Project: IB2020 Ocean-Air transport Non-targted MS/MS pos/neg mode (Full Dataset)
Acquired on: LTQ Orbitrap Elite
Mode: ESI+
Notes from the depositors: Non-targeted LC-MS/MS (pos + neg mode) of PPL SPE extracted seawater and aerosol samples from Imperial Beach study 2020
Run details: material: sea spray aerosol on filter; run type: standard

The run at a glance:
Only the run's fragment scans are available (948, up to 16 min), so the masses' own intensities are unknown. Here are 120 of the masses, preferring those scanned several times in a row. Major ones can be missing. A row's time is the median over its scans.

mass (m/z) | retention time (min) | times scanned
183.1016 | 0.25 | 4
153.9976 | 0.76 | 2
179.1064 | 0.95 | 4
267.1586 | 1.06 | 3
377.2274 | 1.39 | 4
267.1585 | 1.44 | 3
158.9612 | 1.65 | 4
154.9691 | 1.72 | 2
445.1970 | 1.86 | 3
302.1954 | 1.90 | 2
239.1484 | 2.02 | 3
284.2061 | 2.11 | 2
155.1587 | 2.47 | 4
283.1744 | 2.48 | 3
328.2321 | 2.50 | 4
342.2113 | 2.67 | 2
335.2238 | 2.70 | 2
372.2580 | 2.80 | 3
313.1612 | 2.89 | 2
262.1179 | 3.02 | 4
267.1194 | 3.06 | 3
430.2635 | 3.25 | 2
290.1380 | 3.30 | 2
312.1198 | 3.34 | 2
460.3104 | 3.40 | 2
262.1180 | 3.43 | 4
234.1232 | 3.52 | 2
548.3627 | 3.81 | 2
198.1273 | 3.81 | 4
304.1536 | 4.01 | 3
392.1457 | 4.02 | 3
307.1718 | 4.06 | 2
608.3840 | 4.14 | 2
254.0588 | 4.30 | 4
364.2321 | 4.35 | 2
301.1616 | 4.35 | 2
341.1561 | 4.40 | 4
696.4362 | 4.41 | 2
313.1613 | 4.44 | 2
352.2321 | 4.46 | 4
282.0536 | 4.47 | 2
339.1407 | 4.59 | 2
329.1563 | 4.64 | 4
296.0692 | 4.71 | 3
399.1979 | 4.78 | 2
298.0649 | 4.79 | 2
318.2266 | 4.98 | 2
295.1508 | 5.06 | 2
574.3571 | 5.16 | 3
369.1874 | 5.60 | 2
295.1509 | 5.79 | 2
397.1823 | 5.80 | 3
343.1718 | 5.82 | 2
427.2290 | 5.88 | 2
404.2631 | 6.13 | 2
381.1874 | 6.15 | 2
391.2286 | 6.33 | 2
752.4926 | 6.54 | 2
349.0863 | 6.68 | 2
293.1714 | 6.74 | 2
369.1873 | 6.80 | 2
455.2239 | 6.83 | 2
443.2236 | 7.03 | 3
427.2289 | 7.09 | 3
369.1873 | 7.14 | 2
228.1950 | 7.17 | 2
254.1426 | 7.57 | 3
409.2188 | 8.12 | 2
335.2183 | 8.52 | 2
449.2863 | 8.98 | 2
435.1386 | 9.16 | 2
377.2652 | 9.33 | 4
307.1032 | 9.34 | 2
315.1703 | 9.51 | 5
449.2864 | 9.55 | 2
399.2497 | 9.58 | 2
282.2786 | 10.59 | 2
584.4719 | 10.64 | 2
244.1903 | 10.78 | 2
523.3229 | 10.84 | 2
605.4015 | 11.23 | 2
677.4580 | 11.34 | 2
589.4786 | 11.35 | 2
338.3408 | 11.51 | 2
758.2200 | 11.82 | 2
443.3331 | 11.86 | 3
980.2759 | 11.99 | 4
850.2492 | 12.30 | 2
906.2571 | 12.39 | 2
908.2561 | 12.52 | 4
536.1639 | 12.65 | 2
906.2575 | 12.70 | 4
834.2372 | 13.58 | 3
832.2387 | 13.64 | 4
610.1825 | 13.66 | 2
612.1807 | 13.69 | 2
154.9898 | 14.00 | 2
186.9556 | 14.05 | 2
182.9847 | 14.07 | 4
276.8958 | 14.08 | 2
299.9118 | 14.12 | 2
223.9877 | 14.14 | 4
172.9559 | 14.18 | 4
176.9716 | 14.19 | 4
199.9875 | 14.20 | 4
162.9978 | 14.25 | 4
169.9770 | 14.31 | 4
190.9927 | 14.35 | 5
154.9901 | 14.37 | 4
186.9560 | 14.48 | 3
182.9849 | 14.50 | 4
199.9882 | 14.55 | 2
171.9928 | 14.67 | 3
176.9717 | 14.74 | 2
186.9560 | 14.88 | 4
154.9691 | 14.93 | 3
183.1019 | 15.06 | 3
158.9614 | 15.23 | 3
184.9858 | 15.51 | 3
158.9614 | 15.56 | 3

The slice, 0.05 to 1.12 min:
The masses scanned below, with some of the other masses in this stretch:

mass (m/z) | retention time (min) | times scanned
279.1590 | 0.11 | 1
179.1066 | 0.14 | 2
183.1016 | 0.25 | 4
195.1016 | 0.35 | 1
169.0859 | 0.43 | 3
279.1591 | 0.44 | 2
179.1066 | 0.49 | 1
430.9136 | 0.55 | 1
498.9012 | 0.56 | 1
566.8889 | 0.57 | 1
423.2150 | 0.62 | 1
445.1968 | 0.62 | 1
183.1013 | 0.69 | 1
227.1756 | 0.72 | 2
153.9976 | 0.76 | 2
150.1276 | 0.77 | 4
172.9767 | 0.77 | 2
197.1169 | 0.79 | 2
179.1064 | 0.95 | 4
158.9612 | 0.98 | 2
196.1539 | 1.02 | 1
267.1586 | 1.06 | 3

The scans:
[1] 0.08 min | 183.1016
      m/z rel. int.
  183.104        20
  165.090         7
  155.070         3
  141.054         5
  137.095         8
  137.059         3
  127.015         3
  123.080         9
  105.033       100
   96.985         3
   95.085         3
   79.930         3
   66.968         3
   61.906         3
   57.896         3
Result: C10H15O3+; most likely C10H14O3 as [M+H]+. No structure assigned. Estimated probability 0.95.
Assigned peaks:
105.033 C7H5O+
123.080 C8H11O+ loss of C2H4O2
137.095 C9H13O+ loss of CH2O2
141.054 C7H9O3+ loss of C3H6
165.090 C10H13O2+ loss of H2O

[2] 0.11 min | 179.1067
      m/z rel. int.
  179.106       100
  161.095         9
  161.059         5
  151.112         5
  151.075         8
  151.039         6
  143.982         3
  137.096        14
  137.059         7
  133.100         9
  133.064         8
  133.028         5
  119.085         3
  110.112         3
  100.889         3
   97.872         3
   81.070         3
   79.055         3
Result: Composition C11H15O2+; not identified further. Estimated probability 1.00.
Assigned peaks:
79.055 C6H7+
81.070 C6H9+ loss of C5H6O2
119.085 C9H11+ loss of C2H4O2
133.064 C9H9O+ loss of C2H6O
133.100 C10H13+ loss of CH2O2
137.059 C8H9O2+ loss of C3H6
137.096 C9H13O+ loss of C2H2O
151.075 C9H11O2+ loss of C2H4
151.112 C10H15O+ loss of CO
161.095 C11H13O+ loss of H2O
179.106 C11H15O2+ (precursor)

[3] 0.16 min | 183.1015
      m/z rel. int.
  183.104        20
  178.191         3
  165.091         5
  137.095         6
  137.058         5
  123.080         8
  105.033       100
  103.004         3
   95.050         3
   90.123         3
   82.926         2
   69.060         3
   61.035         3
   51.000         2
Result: C10H15O3+; most likely C10H14O3 as [M+H]+. No structure assigned. Estimated probability 0.96.
Assigned peaks:
105.033 C7H5O+
123.080 C8H11O+ loss of C2H4O2
137.058 C8H9O2+ loss of C2H6O
137.095 C9H13O+ loss of CH2O2
165.091 C10H13O2+ loss of H2O

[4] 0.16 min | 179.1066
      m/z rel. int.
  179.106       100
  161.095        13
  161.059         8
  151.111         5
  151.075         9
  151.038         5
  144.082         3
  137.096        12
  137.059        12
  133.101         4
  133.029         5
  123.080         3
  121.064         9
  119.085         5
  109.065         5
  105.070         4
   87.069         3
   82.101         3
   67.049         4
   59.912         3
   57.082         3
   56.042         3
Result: Composition C11H15O2+; not identified further. Estimated probability 1.00.
Assigned peaks:
105.070 C8H9+ loss of C3H6O2
109.065 C7H9O+ loss of C4H6O
119.085 C9H11+ loss of C2H4O2
121.064 C8H9O+ loss of C3H6O
123.080 C8H11O+ loss of C3H4O
133.101 C10H13+ loss of CH2O2
137.059 C8H9O2+ loss of C3H6
137.096 C9H13O+ loss of C2H2O
151.075 C9H11O2+ loss of C2H4
151.111 C10H15O+ loss of CO
161.095 C11H13O+ loss of H2O
179.106 C11H15O2+ (precursor)

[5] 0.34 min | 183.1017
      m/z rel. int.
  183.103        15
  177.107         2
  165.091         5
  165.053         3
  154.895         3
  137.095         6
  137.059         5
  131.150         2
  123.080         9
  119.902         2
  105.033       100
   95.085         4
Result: C10H15O3+; most likely C10H14O3 as [M+H]+. No structure assigned. Estimated probability 0.96.
Assigned peaks:
105.033 C7H5O+
123.080 C8H11O+ loss of C2H4O2
137.059 C8H9O2+ loss of C2H6O
137.095 C9H13O+ loss of CH2O2
165.091 C10H13O2+ loss of H2O
183.103 C10H15O3+ (precursor)

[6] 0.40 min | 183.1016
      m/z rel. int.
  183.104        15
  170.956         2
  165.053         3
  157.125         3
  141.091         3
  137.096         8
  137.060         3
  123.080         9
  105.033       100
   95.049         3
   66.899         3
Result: C10H15O3+; most likely C10H14O3 as [M+H]+. No structure assigned. Estimated probability 0.96.
Assigned peaks:
105.033 C7H5O+
123.080 C8H11O+ loss of C2H4O2
137.096 C9H13O+ loss of CH2O2

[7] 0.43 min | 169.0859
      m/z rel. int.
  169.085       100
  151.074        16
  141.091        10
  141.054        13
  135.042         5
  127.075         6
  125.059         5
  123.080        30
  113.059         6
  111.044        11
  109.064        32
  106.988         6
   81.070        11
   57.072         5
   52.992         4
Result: C9H13O3+; most likely C9H12O3 as [M+H]+. No structure assigned. Estimated probability 0.83.
Assigned peaks:
81.070 C6H9+ loss of C3H4O3
109.064 C7H9O+ loss of C2H4O2
111.044 C6H7O2+ loss of C3H6O
113.059 C6H9O2+ loss of C3H4O
123.080 C8H11O+ loss of CH2O2
125.059 C7H9O2+ loss of C2H4O
127.075 C7H11O2+ loss of C2H2O
141.054 C7H9O3+ loss of C2H4
141.091 C8H13O2+ loss of CO
151.074 C9H11O2+ loss of H2O
169.085 C9H13O3+ (precursor)
Possible structures for C9H12O3 [M+H]+ (probability):
3-methyl-2-(3-oxobutyl)-2H-furan-5-one, CC(=O)CCC1OC(=O)C=C1C: 0.13
3,5-dimethyl-5-(2-oxopropyl)furan-2-one, CC(=O)CC1(C)C=C(C)C(=O)O1: 0.04
8-oxaspiro[4.5]decane-7,9-dione, O=C1CC2(CCCC2)CC(=O)O1: 0.03
not listed: 0.80

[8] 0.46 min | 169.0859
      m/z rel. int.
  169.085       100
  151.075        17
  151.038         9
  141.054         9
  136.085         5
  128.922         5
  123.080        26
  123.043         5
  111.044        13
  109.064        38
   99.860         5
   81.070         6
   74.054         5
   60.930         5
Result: C9H13O3+; most likely C9H12O3 as [M+H]+. No structure assigned. Estimated probability 0.81.
Assigned peaks:
81.070 C6H9+ loss of C3H4O3
109.064 C7H9O+ loss of C2H4O2
111.044 C6H7O2+ loss of C3H6O
123.043 C7H7O2+ loss of C2H6O
123.080 C8H11O+ loss of CH2O2
141.054 C7H9O3+ loss of C2H4
151.075 C9H11O2+ loss of H2O
169.085 C9H13O3+ (precursor)
Possible structures for C9H12O3 [M+H]+ (probability):
3-methyl-2-(3-oxobutyl)-2H-furan-5-one, CC(=O)CCC1OC(=O)C=C1C: 0.13
3,5-dimethyl-5-(2-oxopropyl)furan-2-one, CC(=O)CC1(C)C=C(C)C(=O)O1: 0.04
8-oxaspiro[4.5]decane-7,9-dione, O=C1CC2(CCCC2)CC(=O)O1: 0.03
not listed: 0.80

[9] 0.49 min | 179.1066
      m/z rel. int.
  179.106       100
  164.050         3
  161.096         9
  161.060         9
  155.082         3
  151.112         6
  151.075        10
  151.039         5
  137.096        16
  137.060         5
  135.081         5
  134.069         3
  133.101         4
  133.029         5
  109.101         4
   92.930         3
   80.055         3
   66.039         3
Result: Composition C11H15O2+; not identified further. Estimated probability 0.98.
Assigned peaks:
109.101 C8H13+ loss of C3H2O2
133.101 C10H13+ loss of CH2O2
135.081 C9H11O+ loss of C2H4O
137.060 C8H9O2+ loss of C3H6
137.096 C9H13O+ loss of C2H2O
151.075 C9H11O2+ loss of C2H4
151.112 C10H15O+ loss of CO
161.096 C11H13O+ loss of H2O
179.106 C11H15O2+ (precursor)
Possible structures for C11H14O2 [M+H]+ (probability):
CC12CCC(=O)C=C1CCCC2=O: 0.16
2,2,6-trimethyl-3a,4-dihydro-3H-pentalene-1,5-dione, CC1=C2C(=O)C(C)(C)CC2CC1=O: 0.03
not listed: 0.81

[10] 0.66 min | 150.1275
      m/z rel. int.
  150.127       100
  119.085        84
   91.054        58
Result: Composition C10H16N+; not identified further. Estimated probability 1.00. Class: Benzene and substituted derivatives.
Assigned peaks:
91.054 C7H7+ loss of C3H9N
119.085 C9H11+ loss of CH5N
150.127 C10H16N+ (precursor)

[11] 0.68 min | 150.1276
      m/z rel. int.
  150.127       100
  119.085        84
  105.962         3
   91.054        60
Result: Composition C10H16N+; not identified further. Estimated probability 1.00. Class: Benzene and substituted derivatives.
Assigned peaks:
91.054 C7H7+ loss of C3H9N
119.085 C9H11+ loss of CH5N
150.127 C10H16N+ (precursor)

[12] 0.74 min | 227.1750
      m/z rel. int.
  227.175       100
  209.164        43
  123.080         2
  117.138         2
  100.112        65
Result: Composition C12H23N2O2+; not identified further. Estimated probability 1.00.
Assigned peaks:
100.112 C6H14N+
209.164 C12H21N2O+ loss of H2O
227.175 C12H23N2O2+ (precursor)

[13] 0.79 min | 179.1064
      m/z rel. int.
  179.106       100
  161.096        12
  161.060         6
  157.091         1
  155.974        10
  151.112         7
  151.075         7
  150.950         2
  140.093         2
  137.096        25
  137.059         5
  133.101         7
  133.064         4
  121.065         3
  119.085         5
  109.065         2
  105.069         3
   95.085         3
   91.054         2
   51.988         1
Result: Composition C11H15O2+; not identified further. Estimated probability 1.00.
Assigned peaks:
91.054 C7H7+ loss of C4H8O2
95.085 C7H11+ loss of C4H4O2
105.069 C8H9+ loss of C3H6O2
109.065 C7H9O+ loss of C4H6O
119.085 C9H11+ loss of C2H4O2
121.065 C8H9O+ loss of C3H6O
133.064 C9H9O+ loss of C2H6O
133.101 C10H13+ loss of CH2O2
137.059 C8H9O2+ loss of C3H6
137.096 C9H13O+ loss of C2H2O
151.075 C9H11O2+ loss of C2H4
151.112 C10H15O+ loss of CO
161.096 C11H13O+ loss of H2O
179.106 C11H15O2+ (precursor)

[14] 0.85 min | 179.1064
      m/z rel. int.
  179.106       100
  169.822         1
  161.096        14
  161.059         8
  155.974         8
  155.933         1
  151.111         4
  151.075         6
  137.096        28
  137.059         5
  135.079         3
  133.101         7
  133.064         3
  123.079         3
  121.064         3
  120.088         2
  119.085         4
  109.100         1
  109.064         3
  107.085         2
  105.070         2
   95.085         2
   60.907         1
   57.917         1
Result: Composition C11H15O2+; not identified further. Estimated probability 1.00.
Assigned peaks:
95.085 C7H11+ loss of C4H4O2
105.070 C8H9+ loss of C3H6O2
107.085 C8H11+ loss of C3H4O2
109.064 C7H9O+ loss of C4H6O
109.100 C8H13+ loss of C3H2O2
119.085 C9H11+ loss of C2H4O2
121.064 C8H9O+ loss of C3H6O
123.079 C8H11O+ loss of C3H4O
133.064 C9H9O+ loss of C2H6O
133.101 C10H13+ loss of CH2O2
135.079 C9H11O+ loss of C2H4O
137.059 C8H9O2+ loss of C3H6
137.096 C9H13O+ loss of C2H2O
151.075 C9H11O2+ loss of C2H4
151.111 C10H15O+ loss of CO
161.096 C11H13O+ loss of H2O
179.106 C11H15O2+ (precursor)

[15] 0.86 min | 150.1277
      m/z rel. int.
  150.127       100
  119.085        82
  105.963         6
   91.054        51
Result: Composition C10H16N+; not identified further. Estimated probability 1.00. Class: Benzene and substituted derivatives.
Assigned peaks:
91.054 C7H7+ loss of C3H9N
119.085 C9H11+ loss of CH5N
150.127 C10H16N+ (precursor)

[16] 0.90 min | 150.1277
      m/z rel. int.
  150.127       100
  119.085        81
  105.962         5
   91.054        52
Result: Composition C10H16N+; not identified further. Estimated probability 1.00. Class: Benzene and substituted derivatives.
Assigned peaks:
91.054 C7H7+ loss of C3H9N
119.085 C9H11+ loss of CH5N
150.127 C10H16N+ (precursor)

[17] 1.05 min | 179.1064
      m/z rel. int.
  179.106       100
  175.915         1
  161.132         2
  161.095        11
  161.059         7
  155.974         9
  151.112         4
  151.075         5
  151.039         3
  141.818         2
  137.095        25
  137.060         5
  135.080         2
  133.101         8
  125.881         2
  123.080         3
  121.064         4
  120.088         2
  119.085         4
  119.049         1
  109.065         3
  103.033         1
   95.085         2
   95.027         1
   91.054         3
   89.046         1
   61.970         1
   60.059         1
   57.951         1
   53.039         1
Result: Composition C11H15O2+; not identified further. Estimated probability 1.00.
Assigned peaks:
53.039 C4H5+
91.054 C7H7+ loss of C4H8O2
95.085 C7H11+ loss of C4H4O2
109.065 C7H9O+ loss of C4H6O
119.049 C8H7O+ loss of C3H8O
119.085 C9H11+ loss of C2H4O2
121.064 C8H9O+ loss of C3H6O
123.080 C8H11O+ loss of C3H4O
133.101 C10H13+ loss of CH2O2
135.080 C9H11O+ loss of C2H4O
137.060 C8H9O2+ loss of C3H6
137.095 C9H13O+ loss of C2H2O
151.075 C9H11O2+ loss of C2H4
151.112 C10H15O+ loss of CO
161.095 C11H13O+ loss of H2O
179.106 C11H15O2+ (precursor)

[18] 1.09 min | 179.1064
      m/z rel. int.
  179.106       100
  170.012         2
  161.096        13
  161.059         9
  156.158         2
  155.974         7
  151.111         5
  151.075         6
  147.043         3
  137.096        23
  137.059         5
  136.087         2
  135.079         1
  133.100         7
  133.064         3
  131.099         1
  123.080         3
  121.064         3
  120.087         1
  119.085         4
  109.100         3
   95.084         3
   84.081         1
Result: Composition C11H15O2+; not identified further. Estimated probability 1.00.
Assigned peaks:
95.084 C7H11+ loss of C4H4O2
109.100 C8H13+ loss of C3H2O2
119.085 C9H11+ loss of C2H4O2
121.064 C8H9O+ loss of C3H6O
123.080 C8H11O+ loss of C3H4O
133.064 C9H9O+ loss of C2H6O
133.100 C10H13+ loss of CH2O2
135.079 C9H11O+ loss of C2H4O
137.059 C8H9O2+ loss of C3H6
137.096 C9H13O+ loss of C2H2O
151.075 C9H11O2+ loss of C2H4
151.111 C10H15O+ loss of CO
161.096 C11H13O+ loss of H2O
179.106 C11H15O2+ (precursor)

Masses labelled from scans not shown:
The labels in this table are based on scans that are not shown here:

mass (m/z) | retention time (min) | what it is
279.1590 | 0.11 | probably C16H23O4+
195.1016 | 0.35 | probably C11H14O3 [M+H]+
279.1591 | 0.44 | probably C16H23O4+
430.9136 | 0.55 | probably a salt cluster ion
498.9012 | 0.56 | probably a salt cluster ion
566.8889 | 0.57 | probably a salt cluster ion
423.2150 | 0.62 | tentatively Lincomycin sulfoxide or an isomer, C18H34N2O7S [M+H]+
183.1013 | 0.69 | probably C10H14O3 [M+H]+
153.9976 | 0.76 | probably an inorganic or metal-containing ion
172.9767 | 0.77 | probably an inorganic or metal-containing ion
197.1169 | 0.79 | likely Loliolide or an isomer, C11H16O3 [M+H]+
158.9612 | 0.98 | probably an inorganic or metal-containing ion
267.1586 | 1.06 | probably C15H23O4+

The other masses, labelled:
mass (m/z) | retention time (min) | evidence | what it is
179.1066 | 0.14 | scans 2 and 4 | C11H15O2+
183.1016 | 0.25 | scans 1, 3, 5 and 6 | probably C10H14O3 [M+H]+
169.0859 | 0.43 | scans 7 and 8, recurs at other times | probably C9H12O3 [M+H]+ (perhaps background, or a peak's tail)
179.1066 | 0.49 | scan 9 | C11H15O2+
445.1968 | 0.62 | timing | probably [M+Na]+ of the molecule that gives 423.2150 (tentatively Lincomycin sulfoxide or an isomer)
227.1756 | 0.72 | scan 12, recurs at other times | C12H23N2O2+ (perhaps background, or a peak's tail)
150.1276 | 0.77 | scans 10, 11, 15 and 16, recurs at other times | C10H16N+ (perhaps background, or a peak's tail)
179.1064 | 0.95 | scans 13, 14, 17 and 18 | C11H15O2+
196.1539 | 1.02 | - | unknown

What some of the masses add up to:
- At 0.62 min, 2 masses probably come from one molecule, tentatively Lincomycin sulfoxide or an isomer (C18H34N2O7S): 423.2150 [M+H]+ and 445.1968 [M+Na]+.